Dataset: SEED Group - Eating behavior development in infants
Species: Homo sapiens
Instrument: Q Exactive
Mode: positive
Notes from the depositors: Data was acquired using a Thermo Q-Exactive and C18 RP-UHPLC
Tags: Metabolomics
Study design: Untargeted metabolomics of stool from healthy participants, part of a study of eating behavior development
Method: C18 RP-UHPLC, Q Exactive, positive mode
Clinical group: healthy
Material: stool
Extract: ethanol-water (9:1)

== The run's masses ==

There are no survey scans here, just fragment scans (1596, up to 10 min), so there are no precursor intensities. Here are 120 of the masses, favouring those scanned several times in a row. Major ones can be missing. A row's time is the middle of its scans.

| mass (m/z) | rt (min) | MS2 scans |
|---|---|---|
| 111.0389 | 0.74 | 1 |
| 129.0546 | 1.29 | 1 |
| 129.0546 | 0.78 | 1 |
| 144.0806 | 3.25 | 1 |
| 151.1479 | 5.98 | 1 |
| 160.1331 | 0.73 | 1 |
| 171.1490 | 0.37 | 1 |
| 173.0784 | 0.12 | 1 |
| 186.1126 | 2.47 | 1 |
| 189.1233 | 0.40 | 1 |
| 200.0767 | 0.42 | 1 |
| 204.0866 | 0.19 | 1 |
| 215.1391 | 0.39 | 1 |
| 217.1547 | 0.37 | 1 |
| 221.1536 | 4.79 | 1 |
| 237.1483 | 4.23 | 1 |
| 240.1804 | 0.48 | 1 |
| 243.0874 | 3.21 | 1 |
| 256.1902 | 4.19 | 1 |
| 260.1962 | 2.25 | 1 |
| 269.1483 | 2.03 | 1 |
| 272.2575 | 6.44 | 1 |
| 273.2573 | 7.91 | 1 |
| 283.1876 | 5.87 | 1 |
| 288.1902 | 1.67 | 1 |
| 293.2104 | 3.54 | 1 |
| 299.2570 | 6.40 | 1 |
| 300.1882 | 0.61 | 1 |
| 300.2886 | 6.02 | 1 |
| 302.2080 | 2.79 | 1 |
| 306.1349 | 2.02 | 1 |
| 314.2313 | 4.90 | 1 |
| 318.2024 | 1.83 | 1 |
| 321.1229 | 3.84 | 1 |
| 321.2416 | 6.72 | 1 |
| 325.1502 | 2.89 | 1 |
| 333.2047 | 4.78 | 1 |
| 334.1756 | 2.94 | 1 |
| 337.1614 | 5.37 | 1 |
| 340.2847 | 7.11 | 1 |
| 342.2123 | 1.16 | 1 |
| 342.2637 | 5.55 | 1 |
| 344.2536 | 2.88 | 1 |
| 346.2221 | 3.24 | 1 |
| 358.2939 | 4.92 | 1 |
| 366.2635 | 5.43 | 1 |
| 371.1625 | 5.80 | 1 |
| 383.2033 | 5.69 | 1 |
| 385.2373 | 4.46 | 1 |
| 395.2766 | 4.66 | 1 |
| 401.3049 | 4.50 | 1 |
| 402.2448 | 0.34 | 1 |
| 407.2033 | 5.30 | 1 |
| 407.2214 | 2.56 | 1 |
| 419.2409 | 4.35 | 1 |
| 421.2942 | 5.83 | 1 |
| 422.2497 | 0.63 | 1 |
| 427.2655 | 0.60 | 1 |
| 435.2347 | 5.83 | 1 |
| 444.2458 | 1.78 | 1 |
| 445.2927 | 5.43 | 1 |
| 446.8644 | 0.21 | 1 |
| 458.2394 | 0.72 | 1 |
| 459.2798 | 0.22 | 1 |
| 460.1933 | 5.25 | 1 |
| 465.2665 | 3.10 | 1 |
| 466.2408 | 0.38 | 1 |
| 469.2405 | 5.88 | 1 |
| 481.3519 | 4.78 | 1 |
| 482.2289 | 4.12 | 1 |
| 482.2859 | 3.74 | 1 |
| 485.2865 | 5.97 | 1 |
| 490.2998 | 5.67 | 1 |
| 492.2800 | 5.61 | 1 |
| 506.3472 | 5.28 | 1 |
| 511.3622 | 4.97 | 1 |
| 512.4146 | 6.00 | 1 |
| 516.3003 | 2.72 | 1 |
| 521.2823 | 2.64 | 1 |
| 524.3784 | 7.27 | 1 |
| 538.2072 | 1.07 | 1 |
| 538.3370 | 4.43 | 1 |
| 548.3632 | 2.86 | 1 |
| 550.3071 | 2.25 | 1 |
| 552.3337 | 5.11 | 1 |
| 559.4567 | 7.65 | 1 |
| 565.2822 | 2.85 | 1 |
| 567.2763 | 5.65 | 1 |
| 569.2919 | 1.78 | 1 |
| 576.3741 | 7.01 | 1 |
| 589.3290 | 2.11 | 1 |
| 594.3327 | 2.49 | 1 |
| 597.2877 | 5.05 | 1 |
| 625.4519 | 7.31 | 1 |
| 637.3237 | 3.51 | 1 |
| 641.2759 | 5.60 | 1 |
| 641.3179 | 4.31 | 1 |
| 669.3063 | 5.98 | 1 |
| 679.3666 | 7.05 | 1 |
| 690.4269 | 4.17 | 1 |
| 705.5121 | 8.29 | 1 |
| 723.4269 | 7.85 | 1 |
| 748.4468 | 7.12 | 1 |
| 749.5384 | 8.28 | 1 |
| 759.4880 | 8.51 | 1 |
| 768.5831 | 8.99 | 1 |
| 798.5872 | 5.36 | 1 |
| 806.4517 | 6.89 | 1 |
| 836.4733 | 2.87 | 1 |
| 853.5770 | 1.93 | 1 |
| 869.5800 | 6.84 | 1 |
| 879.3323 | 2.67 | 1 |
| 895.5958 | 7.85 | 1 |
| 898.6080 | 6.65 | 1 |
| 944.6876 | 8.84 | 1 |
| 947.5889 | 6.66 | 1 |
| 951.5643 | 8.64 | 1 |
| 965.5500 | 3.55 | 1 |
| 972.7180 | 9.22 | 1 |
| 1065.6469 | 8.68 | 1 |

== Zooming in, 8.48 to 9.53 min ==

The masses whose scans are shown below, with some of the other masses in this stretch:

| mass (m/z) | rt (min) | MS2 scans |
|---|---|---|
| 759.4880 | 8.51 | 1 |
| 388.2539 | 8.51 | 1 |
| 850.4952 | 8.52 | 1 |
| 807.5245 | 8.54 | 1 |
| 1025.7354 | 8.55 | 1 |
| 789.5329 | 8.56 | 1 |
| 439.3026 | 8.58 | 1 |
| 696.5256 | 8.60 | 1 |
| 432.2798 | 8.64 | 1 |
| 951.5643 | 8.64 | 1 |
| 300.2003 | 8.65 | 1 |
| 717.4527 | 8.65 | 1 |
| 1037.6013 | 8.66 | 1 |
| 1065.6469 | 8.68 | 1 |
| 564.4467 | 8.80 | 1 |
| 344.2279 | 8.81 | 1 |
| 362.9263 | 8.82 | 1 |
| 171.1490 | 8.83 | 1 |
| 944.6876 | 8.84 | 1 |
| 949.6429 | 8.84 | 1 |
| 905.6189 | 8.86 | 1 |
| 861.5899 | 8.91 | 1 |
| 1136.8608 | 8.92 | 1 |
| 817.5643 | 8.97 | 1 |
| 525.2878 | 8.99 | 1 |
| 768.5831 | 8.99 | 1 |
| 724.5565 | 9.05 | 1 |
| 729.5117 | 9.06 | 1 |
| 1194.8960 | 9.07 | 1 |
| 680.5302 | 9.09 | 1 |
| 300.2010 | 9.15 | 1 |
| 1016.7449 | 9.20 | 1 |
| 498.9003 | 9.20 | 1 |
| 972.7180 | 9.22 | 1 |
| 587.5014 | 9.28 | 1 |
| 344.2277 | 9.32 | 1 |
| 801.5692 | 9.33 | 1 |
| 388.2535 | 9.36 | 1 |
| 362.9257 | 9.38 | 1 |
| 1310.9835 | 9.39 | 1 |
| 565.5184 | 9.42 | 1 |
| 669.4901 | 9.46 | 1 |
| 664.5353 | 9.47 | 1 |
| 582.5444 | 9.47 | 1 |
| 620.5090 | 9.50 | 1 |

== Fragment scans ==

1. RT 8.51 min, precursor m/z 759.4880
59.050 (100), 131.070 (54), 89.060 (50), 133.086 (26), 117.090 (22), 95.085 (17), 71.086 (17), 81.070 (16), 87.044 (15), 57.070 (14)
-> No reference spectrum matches. Formula candidates: C40H71O13+ 0.62. Top candidate: [M+H]+ of C40H70O13. If C40H71O13+: fragments: 131.070 C6H11O3+, 117.090 C6H13O2+, 95.085 C7H11+, 89.060 C4H9O2+, 87.044 C4H7O2+, 81.070 C6H9+, 71.086 C5H11+, 59.050 C3H7O+, 57.070 C4H9+.

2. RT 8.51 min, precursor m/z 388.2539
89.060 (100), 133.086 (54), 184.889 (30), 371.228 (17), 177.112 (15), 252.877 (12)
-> Octaethylene glycol, OCCOCCOCCOCCOCCOCCOCCOCCO; C16H34O9, [M+NH4]+. No standard was run. Likely class: Organooxygen compounds.
Assigned peaks: m/z 89.060 C4H9O2+ from *CCOCCO; m/z 177.112 C8H17O4+ from *CCOCCOCCOCCO; m/z 371.228 C16H35O9+ (loss of NH3)
Possible structures for C16H34O9 [M+NH4]+ (probability): Octaethylene glycol, OCCOCCOCCOCCOCCOCCOCCOCCO (0.91); other (0.09)

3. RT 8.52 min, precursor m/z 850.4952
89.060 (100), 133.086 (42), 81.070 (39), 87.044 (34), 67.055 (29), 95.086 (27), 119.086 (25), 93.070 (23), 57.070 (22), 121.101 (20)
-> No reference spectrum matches. No confident formula. Fragments with one fitting formula: 119.086 C9H11+, 95.086 C7H11+, 93.070 C7H9+, 89.060 C4H9O2+, 87.044 C4H7O2+, 81.070 C6H9+, 67.055 C5H7+, 57.070 C4H9+.

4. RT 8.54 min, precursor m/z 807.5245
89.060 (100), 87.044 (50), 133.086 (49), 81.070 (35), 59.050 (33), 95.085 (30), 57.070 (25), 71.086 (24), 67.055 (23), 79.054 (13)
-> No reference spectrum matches. No confident formula. Fragments with one fitting formula: 95.085 C7H11+, 89.060 C4H9O2+, 87.044 C4H7O2+, 81.070 C6H9+, 79.054 C6H7+, 71.086 C5H11+, 67.055 C5H7+, 59.050 C3H7O+, 57.070 C4H9+.

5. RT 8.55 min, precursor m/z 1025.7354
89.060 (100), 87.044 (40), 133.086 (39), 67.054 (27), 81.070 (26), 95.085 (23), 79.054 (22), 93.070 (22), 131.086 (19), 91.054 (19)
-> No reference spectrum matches. No confident formula. Fragments with one fitting formula: 131.086 C10H11+, 95.085 C7H11+, 93.070 C7H9+, 91.054 C7H7+, 89.060 C4H9O2+, 87.044 C4H7O2+, 81.070 C6H9+, 79.054 C6H7+, 67.054 C5H7+.

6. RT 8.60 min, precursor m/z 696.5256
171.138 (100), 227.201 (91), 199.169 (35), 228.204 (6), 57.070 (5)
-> [M+NH4]+ of C36H70O11; a weak lead is CCCCCCCCCCCC(=O)OCCOCCOCCOCCOCCOCCOCCOCCOC(=O)CCCCCCC or something close to it. Likely class: Fatty Acyls.
Assigned peaks: m/z 57.070 C4H9+; m/z 171.138 C10H19O2+; m/z 199.169 C12H23O2+; m/z 227.201 C14H27O2+

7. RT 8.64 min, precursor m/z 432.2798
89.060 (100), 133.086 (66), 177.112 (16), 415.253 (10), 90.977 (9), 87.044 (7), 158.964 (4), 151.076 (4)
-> Likely Nonaethylene glycol, OCCOCCOCCOCCOCCOCCOCCOCCOCCO (C18H38O10, [M+NH4]+). Likely class: Organooxygen compounds.
Assigned peaks: m/z 87.044 C4H7O2+; m/z 89.060 C4H9O2+ from *CCOCCO; m/z 151.076 C9H11O2+; m/z 177.112 C8H17O4+ from *CCOCCOCCOCCO; m/z 415.253 C18H39O10+ (loss of NH3)
Possible structures for C18H38O10 [M+NH4]+ (probability): Nonaethylene glycol, OCCOCCOCCOCCOCCOCCOCCOCCOCCO (0.86); other (0.14)

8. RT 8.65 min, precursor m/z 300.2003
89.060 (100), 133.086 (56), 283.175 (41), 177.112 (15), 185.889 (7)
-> Hexaethylene glycol, OCCOCCOCCOCCOCCOCCO; C12H26O7, [M+NH4]+. No standard was run. Likely class: Organooxygen compounds.
Assigned peaks: m/z 89.060 C4H9O2+ from *CCOCCO; m/z 283.175 C12H27O7+ (loss of NH3)
Possible structures for C12H26O7 [M+NH4]+ (probability): Hexaethylene glycol, OCCOCCOCCOCCOCCOCCO (0.94); other (0.06)

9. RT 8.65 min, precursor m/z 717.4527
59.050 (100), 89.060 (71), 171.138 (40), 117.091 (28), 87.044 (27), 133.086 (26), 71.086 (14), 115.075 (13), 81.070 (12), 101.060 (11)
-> Appears at about the same time as scan 6, and the two masses fit one molecule, C36H70O11, as [M+NH4]+ there and [M+K]+ here. Going by this scan only: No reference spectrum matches. Formula candidates: C36H65N2O12+ 0.10. Fragments with one fitting formula: 117.091 C6H13O2+, 101.060 C5H9O2+, 89.060 C4H9O2+, 87.044 C4H7O2+, 81.070 C6H9+, 71.086 C5H11+, 59.050 C3H7O+.

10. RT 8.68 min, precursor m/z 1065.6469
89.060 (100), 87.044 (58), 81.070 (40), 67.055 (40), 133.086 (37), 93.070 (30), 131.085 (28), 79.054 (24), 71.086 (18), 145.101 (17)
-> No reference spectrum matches. No confident formula. Fragments with one fitting formula: 145.101 C11H13+, 131.085 C10H11+, 93.070 C7H9+, 89.060 C4H9O2+, 87.044 C4H7O2+, 81.070 C6H9+, 79.054 C6H7+, 71.086 C5H11+, 67.055 C5H7+.

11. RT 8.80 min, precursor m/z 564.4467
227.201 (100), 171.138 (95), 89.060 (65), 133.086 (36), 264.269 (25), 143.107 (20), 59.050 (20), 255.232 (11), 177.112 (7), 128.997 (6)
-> Composition C30H62NO8+; not identified further.
Assigned peaks: m/z 59.050 C3H7O+; m/z 143.107 C8H15O2+; m/z 171.138 C10H19O2+; m/z 227.201 C14H27O2+; m/z 255.232 C16H31O2+; m/z 264.269 C18H34N+

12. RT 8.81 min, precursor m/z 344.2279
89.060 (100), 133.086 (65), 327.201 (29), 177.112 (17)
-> heptaethylene glycol, OCCOCCOCCOCCOCCOCCOCCO; C14H30O8, [M+NH4]+. No standard was run. Likely class: Organooxygen compounds.
Assigned peaks: m/z 89.060 C4H9O2+ from *CCOCCO; m/z 177.112 C8H17O4+ from *CCOCCOCCOCCO; m/z 327.201 C14H31O8+ (loss of NH3)
Possible structures for C14H30O8 [M+NH4]+ (probability): heptaethylene glycol, OCCOCCOCCOCCOCCOCCOCCO (0.96); other (0.04)

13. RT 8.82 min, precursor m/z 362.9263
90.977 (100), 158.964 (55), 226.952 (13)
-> Reads as salt cluster ion.

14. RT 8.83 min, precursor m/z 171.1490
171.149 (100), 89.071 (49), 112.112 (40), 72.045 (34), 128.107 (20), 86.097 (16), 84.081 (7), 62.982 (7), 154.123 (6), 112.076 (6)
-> Likely formula C9H18N2O ([M+H]+, ion C9H19N2O+).
Assigned peaks: m/z 72.045 C3H6NO+ (loss of C6H13N); m/z 84.081 C5H10N+ (loss of C4H9NO); m/z 86.097 C5H12N+ (loss of C4H7NO); m/z 89.071 C3H9N2O+ (loss of C6H10); m/z 112.076 C6H10NO+ (loss of C3H9N); m/z 112.112 C7H14N+ (loss of C2H5NO); m/z 128.107 C7H14NO+ (loss of C2H5N); m/z 154.123 C9H16NO+ (loss of NH3); m/z 171.149 C9H19N2O+ (precursor)

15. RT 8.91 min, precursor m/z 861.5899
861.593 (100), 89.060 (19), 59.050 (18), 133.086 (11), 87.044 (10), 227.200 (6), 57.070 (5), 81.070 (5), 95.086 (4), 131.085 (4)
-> Ion formula probably C44H86NaO14+. This scan alone may not settle the call.
Assigned peaks: m/z 57.070 C4H9+; m/z 59.050 C3H7O+; m/z 81.070 C6H9+; m/z 87.044 C4H7O2+; m/z 89.060 C4H9O2+; m/z 95.086 C7H11+; m/z 131.085 C10H11+; m/z 227.200 C14H27O2+; m/z 861.593 C44H86NaO14+ (precursor)
Possible structures for C44H86O14 [M+Na]+ (probability): CCCCCCCCCCCC(=O)OCCOCCOCCOCCOCCOCCOCCOCCOCCOCCOCCOC(=O)CCCCCCCCC (0.24); other (0.76)

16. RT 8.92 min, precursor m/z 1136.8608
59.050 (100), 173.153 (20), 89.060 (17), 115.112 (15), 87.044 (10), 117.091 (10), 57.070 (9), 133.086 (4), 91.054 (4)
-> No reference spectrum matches. No confident formula. Fragments with one fitting formula: 117.091 C6H13O2+, 89.060 C4H9O2+, 87.044 C4H7O2+, 59.050 C3H7O+, 57.070 C4H9+.

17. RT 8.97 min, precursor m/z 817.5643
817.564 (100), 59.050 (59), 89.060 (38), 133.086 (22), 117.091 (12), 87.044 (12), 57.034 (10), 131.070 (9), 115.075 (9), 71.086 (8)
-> [M+Na]+ of C42H82O13; a weak lead is CCCCCCCCCCCC(=O)OCCOCCOCCOCCOCCOCCOCCOCCOCCOCCOC(=O)CCCCCCCCC or something close to it. This scan alone may not settle the call.
Assigned peaks: m/z 57.034 C3H5O+; m/z 59.050 C3H7O+; m/z 71.086 C5H11+; m/z 87.044 C4H7O2+; m/z 89.060 C4H9O2+; m/z 115.075 C6H11O2+; m/z 117.091 C6H13O2+; m/z 131.070 C6H11O3+; m/z 817.564 C42H82NaO13+ (precursor)

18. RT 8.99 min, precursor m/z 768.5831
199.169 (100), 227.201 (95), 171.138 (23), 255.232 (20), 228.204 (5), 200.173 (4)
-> Likely formula C40H78O12 ([M+NH4]+, ion C40H82NO12+). Likely class: Glycerolipids.
Assigned peaks: m/z 171.138 C10H19O2+; m/z 199.169 C12H23O2+; m/z 227.201 C14H27O2+; m/z 255.232 C16H31O2+
Possible structures for C40H78O12 [M+NH4]+ (probability): CCCCCCCCCCCC(=O)OCCOCCOCCOCCOCCOCCOCCOCCOCCOC(=O)CCCCCCCCC (0.44); CCCCCCCCCCCCCC(=O)OCCOCCOCCOCCOCCOCCOCCOCCOCCOC(=O)CCCCCCC (in silico) (0.08); other (0.48)

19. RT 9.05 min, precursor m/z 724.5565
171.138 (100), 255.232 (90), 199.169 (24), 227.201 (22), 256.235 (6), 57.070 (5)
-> Likely formula C38H74O11 ([M+NH4]+, ion C38H78NO11+). Likely class: Glycerolipids.
Assigned peaks: m/z 57.070 C4H9+; m/z 171.138 C10H19O2+; m/z 199.169 C12H23O2+; m/z 227.201 C14H27O2+; m/z 255.232 C16H31O2+
Possible structures for C38H74O11 [M+NH4]+ (probability): CCCCCCCCCCCCCC(=O)OCCOCCOCCOCCOCCOCCOCCOCCOC(=O)CCCCCCC (in silico) (0.18); CCCCCCCCCCCC(=O)OCCOCCOCCOCCOCCOCCOCCOCCOC(=O)CCCCCCCCC (0.04); other (0.78)

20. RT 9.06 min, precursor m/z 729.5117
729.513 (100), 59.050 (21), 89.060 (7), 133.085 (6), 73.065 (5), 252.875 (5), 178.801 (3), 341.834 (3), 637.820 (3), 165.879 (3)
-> Elutes with scan 19, and together they fit one molecule, C38H74O11, as [M+NH4]+ there and [M+Na]+ here. So this ion is probably C38H74NaO11+.
Assigned peaks: m/z 59.050 C3H7O+; m/z 73.065 C4H9O+; m/z 729.513 C38H74NaO11+ (precursor)

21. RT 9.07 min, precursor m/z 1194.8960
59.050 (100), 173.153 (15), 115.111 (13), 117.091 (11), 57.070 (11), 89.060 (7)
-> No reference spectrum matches. No confident formula. Fragments with one fitting formula: 89.060 C4H9O2+, 59.050 C3H7O+, 57.070 C4H9+.

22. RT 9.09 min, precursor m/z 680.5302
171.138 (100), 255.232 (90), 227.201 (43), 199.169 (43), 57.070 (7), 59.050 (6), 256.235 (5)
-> Likely formula C36H70O10 ([M+NH4]+, ion C36H74NO10+).
Assigned peaks: m/z 57.070 C4H9+; m/z 59.050 C3H7O+; m/z 171.138 C10H19O2+; m/z 199.169 C12H23O2+; m/z 227.201 C14H27O2+; m/z 255.232 C16H31O2+
Possible structures for C36H70O10 [M+NH4]+ (probability): CCCCCCCCCCCCCC(=O)OCCOCCOCCOCCOCCOCCOCCOC(=O)CCCCCCC (in silico) (0.20); other (0.80)

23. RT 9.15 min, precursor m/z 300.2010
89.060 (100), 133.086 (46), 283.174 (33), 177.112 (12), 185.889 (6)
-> Hexaethylene glycol, OCCOCCOCCOCCOCCOCCO; C12H26O7, [M+NH4]+. No standard was run. Likely class: Organooxygen compounds.
Assigned peaks: m/z 89.060 C4H9O2+ from *CCOCCO; m/z 283.174 C12H27O7+ (loss of NH3)
Possible structures for C12H26O7 [M+NH4]+ (probability): Hexaethylene glycol, OCCOCCOCCOCCOCCOCCO (0.94); other (0.06)

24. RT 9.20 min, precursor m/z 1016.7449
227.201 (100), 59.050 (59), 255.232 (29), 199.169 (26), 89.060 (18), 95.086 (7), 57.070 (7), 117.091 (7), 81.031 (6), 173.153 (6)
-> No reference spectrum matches. No confident formula. Fragments with one fitting formula: 95.086 C7H11+, 89.060 C4H9O2+, 59.050 C3H7O+, 57.070 C4H9+.

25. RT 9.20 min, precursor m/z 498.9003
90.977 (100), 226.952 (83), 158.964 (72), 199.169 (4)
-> Reads as salt cluster ion.

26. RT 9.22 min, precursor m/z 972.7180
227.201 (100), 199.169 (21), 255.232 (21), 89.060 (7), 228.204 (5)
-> Likely formula C50H98O16 ([M+NH4]+, ion C50H102NO16+). Likely class: Glycerolipids.
Assigned peaks: m/z 89.060 C4H9O2+; m/z 199.169 C12H23O2+; m/z 227.201 C14H27O2+; m/z 255.232 C16H31O2+

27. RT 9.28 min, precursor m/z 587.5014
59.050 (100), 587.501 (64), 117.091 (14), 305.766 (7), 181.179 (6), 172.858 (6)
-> Likely formula C36H68O4 ([M+Na]+, ion C36H68NaO4+). Likely class: Fatty Acyls. Another ion of the same compound would help confirm this.
Assigned peaks: m/z 59.050 C3H7O+; m/z 117.091 C6H13O2+; m/z 587.501 C36H68NaO4+ (precursor)

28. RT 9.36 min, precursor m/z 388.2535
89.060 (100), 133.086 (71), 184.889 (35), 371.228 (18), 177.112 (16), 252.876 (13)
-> Octaethylene glycol, OCCOCCOCCOCCOCCOCCOCCOCCO; C16H34O9, [M+NH4]+. No standard was run. Likely class: Organooxygen compounds.
Assigned peaks: m/z 89.060 C4H9O2+ from *CCOCCO; m/z 177.112 C8H17O4+ from *CCOCCOCCOCCO; m/z 371.228 C16H35O9+ (loss of NH3)
Possible structures for C16H34O9 [M+NH4]+ (probability): Octaethylene glycol, OCCOCCOCCOCCOCCOCCOCCOCCO (0.91); other (0.09)

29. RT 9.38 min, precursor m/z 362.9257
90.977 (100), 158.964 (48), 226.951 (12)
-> Reads as salt cluster ion.

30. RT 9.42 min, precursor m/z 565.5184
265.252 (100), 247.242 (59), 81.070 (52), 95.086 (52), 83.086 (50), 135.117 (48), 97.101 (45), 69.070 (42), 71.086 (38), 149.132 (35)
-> Composition C36H69O4+; not identified further.
Assigned peaks: m/z 69.070 C5H9+; m/z 71.086 C5H11+; m/z 81.070 C6H9+; m/z 83.086 C6H11+; m/z 95.086 C7H11+; m/z 97.101 C7H13+; m/z 135.117 C10H15+; m/z 149.132 C11H17+; m/z 247.242 C18H31+; m/z 265.252 C18H33O+

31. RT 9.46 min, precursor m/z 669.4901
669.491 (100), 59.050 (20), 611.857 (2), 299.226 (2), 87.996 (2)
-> [M+Na]+ of C36H70O9; a weak lead is CCCCCCCCCCCCCCCC(=O)OCCOCCOCCOCCOCCOCCOC(=O)CCCCCCC or something close to it. Another ion of the same compound would help confirm this.
Assigned peaks: m/z 59.050 C3H7O+; m/z 669.491 C36H70NaO9+ (precursor)

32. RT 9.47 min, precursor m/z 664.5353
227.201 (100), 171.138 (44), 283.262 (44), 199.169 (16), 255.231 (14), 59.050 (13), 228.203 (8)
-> Elutes with scan 31, and together they fit one molecule, C36H70O9, as [M+Na]+ there and [M+NH4]+ here. [M+NH4]+ of C36H70O9; a weak lead is CCCCCCCCCCCCCCCC(=O)OCCOCCOCCOCCOCCOCCOC(=O)CCCCCCC or something close to it. Likely class: Fatty Acyls.
Assigned peaks: m/z 59.050 C3H7O+; m/z 171.138 C10H19O2+; m/z 199.169 C12H23O2+; m/z 227.201 C14H27O2+; m/z 255.231 C16H31O2+; m/z 283.262 C18H35O2+
Possible structures for C36H70O9 [M+NH4]+ (probability): CCCCCCCCCCCCCCCC(=O)OCCOCCOCCOCCOCCOCCOC(=O)CCCCCCC (0.29); CCCCCCCCCCCC(=O)OCCOCCOCCOCCOCCOCCOC(=O)CCCCCCCCCCC (0.28); CCCCCCCCCCCCCC(=O)OCCOCCOCCOCCOCCOCCOC(=O)CCCCCCCCC (in silico) (0.04); other (0.39)

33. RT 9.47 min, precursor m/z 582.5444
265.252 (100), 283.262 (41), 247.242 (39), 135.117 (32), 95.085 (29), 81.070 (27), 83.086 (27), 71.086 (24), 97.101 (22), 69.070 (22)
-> [M+NH4]+ of C36H68O4; a weak lead is 7-[(Z)-icos-11-enoyl]oxyhexadecanoic acid, CCCCCCCCC=CCCCCCCCCCC(=O)OC(CCCCCCCCC)CCCCCC(=O)O or something close to it. Likely class: Fatty Acyls.
Assigned peaks: m/z 69.070 C5H9+; m/z 71.086 C5H11+; m/z 81.070 C6H9+; m/z 83.086 C6H11+; m/z 95.085 C7H11+; m/z 97.101 C7H13+; m/z 135.117 C10H15+; m/z 247.242 C18H31+; m/z 265.252 C18H33O+; m/z 283.262 C18H35O2+

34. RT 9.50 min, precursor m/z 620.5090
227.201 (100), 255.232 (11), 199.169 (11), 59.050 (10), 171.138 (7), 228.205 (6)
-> Composition C34H70NO8+; not identified further. Likely class: Fatty Acyls.
Assigned peaks: m/z 59.050 C3H7O+; m/z 171.138 C10H19O2+; m/z 199.169 C12H23O2+; m/z 227.201 C14H27O2+; m/z 255.232 C16H31O2+

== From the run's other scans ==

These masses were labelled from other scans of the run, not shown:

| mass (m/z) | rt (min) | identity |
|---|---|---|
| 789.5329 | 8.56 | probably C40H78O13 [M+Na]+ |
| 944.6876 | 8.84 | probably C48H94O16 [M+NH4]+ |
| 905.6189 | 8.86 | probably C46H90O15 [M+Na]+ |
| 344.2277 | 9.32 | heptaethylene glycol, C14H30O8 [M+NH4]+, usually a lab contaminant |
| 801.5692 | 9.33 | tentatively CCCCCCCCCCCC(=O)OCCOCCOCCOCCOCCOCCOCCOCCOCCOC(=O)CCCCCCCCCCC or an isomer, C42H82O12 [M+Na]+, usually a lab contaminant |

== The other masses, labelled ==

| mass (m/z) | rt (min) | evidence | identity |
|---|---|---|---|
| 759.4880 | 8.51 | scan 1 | no label |
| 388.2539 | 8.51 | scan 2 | Octaethylene glycol, C16H34O9 [M+NH4]+, usually a lab contaminant |
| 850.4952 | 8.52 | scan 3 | no label |
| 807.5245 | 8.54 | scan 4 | no label |
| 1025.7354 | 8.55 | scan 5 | no label |
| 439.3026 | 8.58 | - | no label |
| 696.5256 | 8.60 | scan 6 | tentatively CCCCCCCCCCCC(=O)OCCOCCOCCOCCOCCOCCOCCOCCOC(=O)CCCCCCC or an isomer, C36H70O11 [M+NH4]+, usually a lab contaminant |
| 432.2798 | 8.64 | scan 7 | likely Nonaethylene glycol, C18H38O10 [M+NH4]+, usually a lab contaminant |
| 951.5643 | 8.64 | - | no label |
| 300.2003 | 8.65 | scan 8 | Hexaethylene glycol, C12H26O7 [M+NH4]+, usually a lab contaminant |
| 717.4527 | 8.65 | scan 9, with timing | probably [M+K]+ of the molecule that gives 696.5256 (C36H70O11), usually a lab contaminant |
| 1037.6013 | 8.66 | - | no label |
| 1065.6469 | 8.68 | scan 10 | no label |
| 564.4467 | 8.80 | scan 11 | C30H62NO8+ |
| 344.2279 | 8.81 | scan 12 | heptaethylene glycol, C14H30O8 [M+NH4]+, usually a lab contaminant |
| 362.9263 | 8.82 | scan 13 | probably a salt cluster ion |
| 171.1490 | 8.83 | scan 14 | probably C9H18N2O [M+H]+ |
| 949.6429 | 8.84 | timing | probably [M+Na]+ of the molecule that gives 944.6876 (C48H94O16) |
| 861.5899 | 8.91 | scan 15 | tentatively C44H86NaO14+ |
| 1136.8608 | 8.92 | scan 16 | no label |
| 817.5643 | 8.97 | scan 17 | tentatively CCCCCCCCCCCC(=O)OCCOCCOCCOCCOCCOCCOCCOCCOCCOCCOC(=O)CCCCCCCCC or an isomer, C42H82O13 [M+Na]+, usually a lab contaminant |
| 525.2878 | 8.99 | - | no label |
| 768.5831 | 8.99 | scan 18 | probably C40H78O12 [M+NH4]+ |
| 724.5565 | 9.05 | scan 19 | probably C38H74O11 [M+NH4]+ |
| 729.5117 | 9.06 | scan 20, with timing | probably [M+Na]+ of the molecule that gives 724.5565 (C38H74O11) |
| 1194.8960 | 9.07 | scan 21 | no label |
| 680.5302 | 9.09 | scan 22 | probably C36H70O10 [M+NH4]+ |
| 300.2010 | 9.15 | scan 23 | Hexaethylene glycol, C12H26O7 [M+NH4]+, usually a lab contaminant |
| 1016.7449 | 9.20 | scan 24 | no label |
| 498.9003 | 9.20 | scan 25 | probably a salt cluster ion |
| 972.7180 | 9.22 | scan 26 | probably C50H98O16 [M+NH4]+ |
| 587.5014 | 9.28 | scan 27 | probably C36H68O4 [M+Na]+ |
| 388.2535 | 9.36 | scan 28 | Octaethylene glycol, C16H34O9 [M+NH4]+, usually a lab contaminant |
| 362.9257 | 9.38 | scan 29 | probably a salt cluster ion |
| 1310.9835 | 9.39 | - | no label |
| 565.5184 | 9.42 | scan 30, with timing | probably [M+H]+ of the molecule that gives 582.5444 (tentatively 7-[(Z)-icos-11-enoyl]oxyhexadecanoic acid or an isomer) |
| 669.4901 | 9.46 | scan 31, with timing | probably [M+Na]+ of the molecule that gives 664.5353 (C36H70O9), usually a lab contaminant |
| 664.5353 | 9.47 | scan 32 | tentatively CCCCCCCCCCCCCCCC(=O)OCCOCCOCCOCCOCCOCCOC(=O)CCCCCCC or an isomer, C36H70O9 [M+NH4]+, usually a lab contaminant |
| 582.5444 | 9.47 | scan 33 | tentatively 7-[(Z)-icos-11-enoyl]oxyhexadecanoic acid or an isomer, C36H68O4 [M+NH4]+ |
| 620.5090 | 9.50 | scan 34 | C34H70NO8+ |

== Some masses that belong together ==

- At 8.60 min, 2 masses probably come from one molecule, tentatively CCCCCCCCCCCC(=O)OCCOCCOCCOCCOCCOCCOCCOCCOC(=O)CCCCCCC or an isomer (C36H70O11), usually a lab contaminant: 696.5256 [M+NH4]+ and 717.4527 [M+K]+.
- At 8.84 min, 2 masses probably come from one molecule, C48H94O16: 944.6876 [M+NH4]+ and 949.6429 [M+Na]+.
- At 9.05 min, 2 masses probably come from one molecule, C38H74O11: 724.5565 [M+NH4]+ and 729.5117 [M+Na]+.
- At 9.47 min, 2 masses probably come from one molecule, tentatively CCCCCCCCCCCCCCCC(=O)OCCOCCOCCOCCOCCOCCOC(=O)CCCCCCC or an isomer (C36H70O9), usually a lab contaminant: 664.5353 [M+NH4]+ and 669.4901 [M+Na]+.
- At 9.47 min, 2 masses probably come from one molecule, tentatively 7-[(Z)-icos-11-enoyl]oxyhexadecanoic acid or an isomer (C36H68O4): 582.5444 [M+NH4]+ and 565.5184 [M+H]+.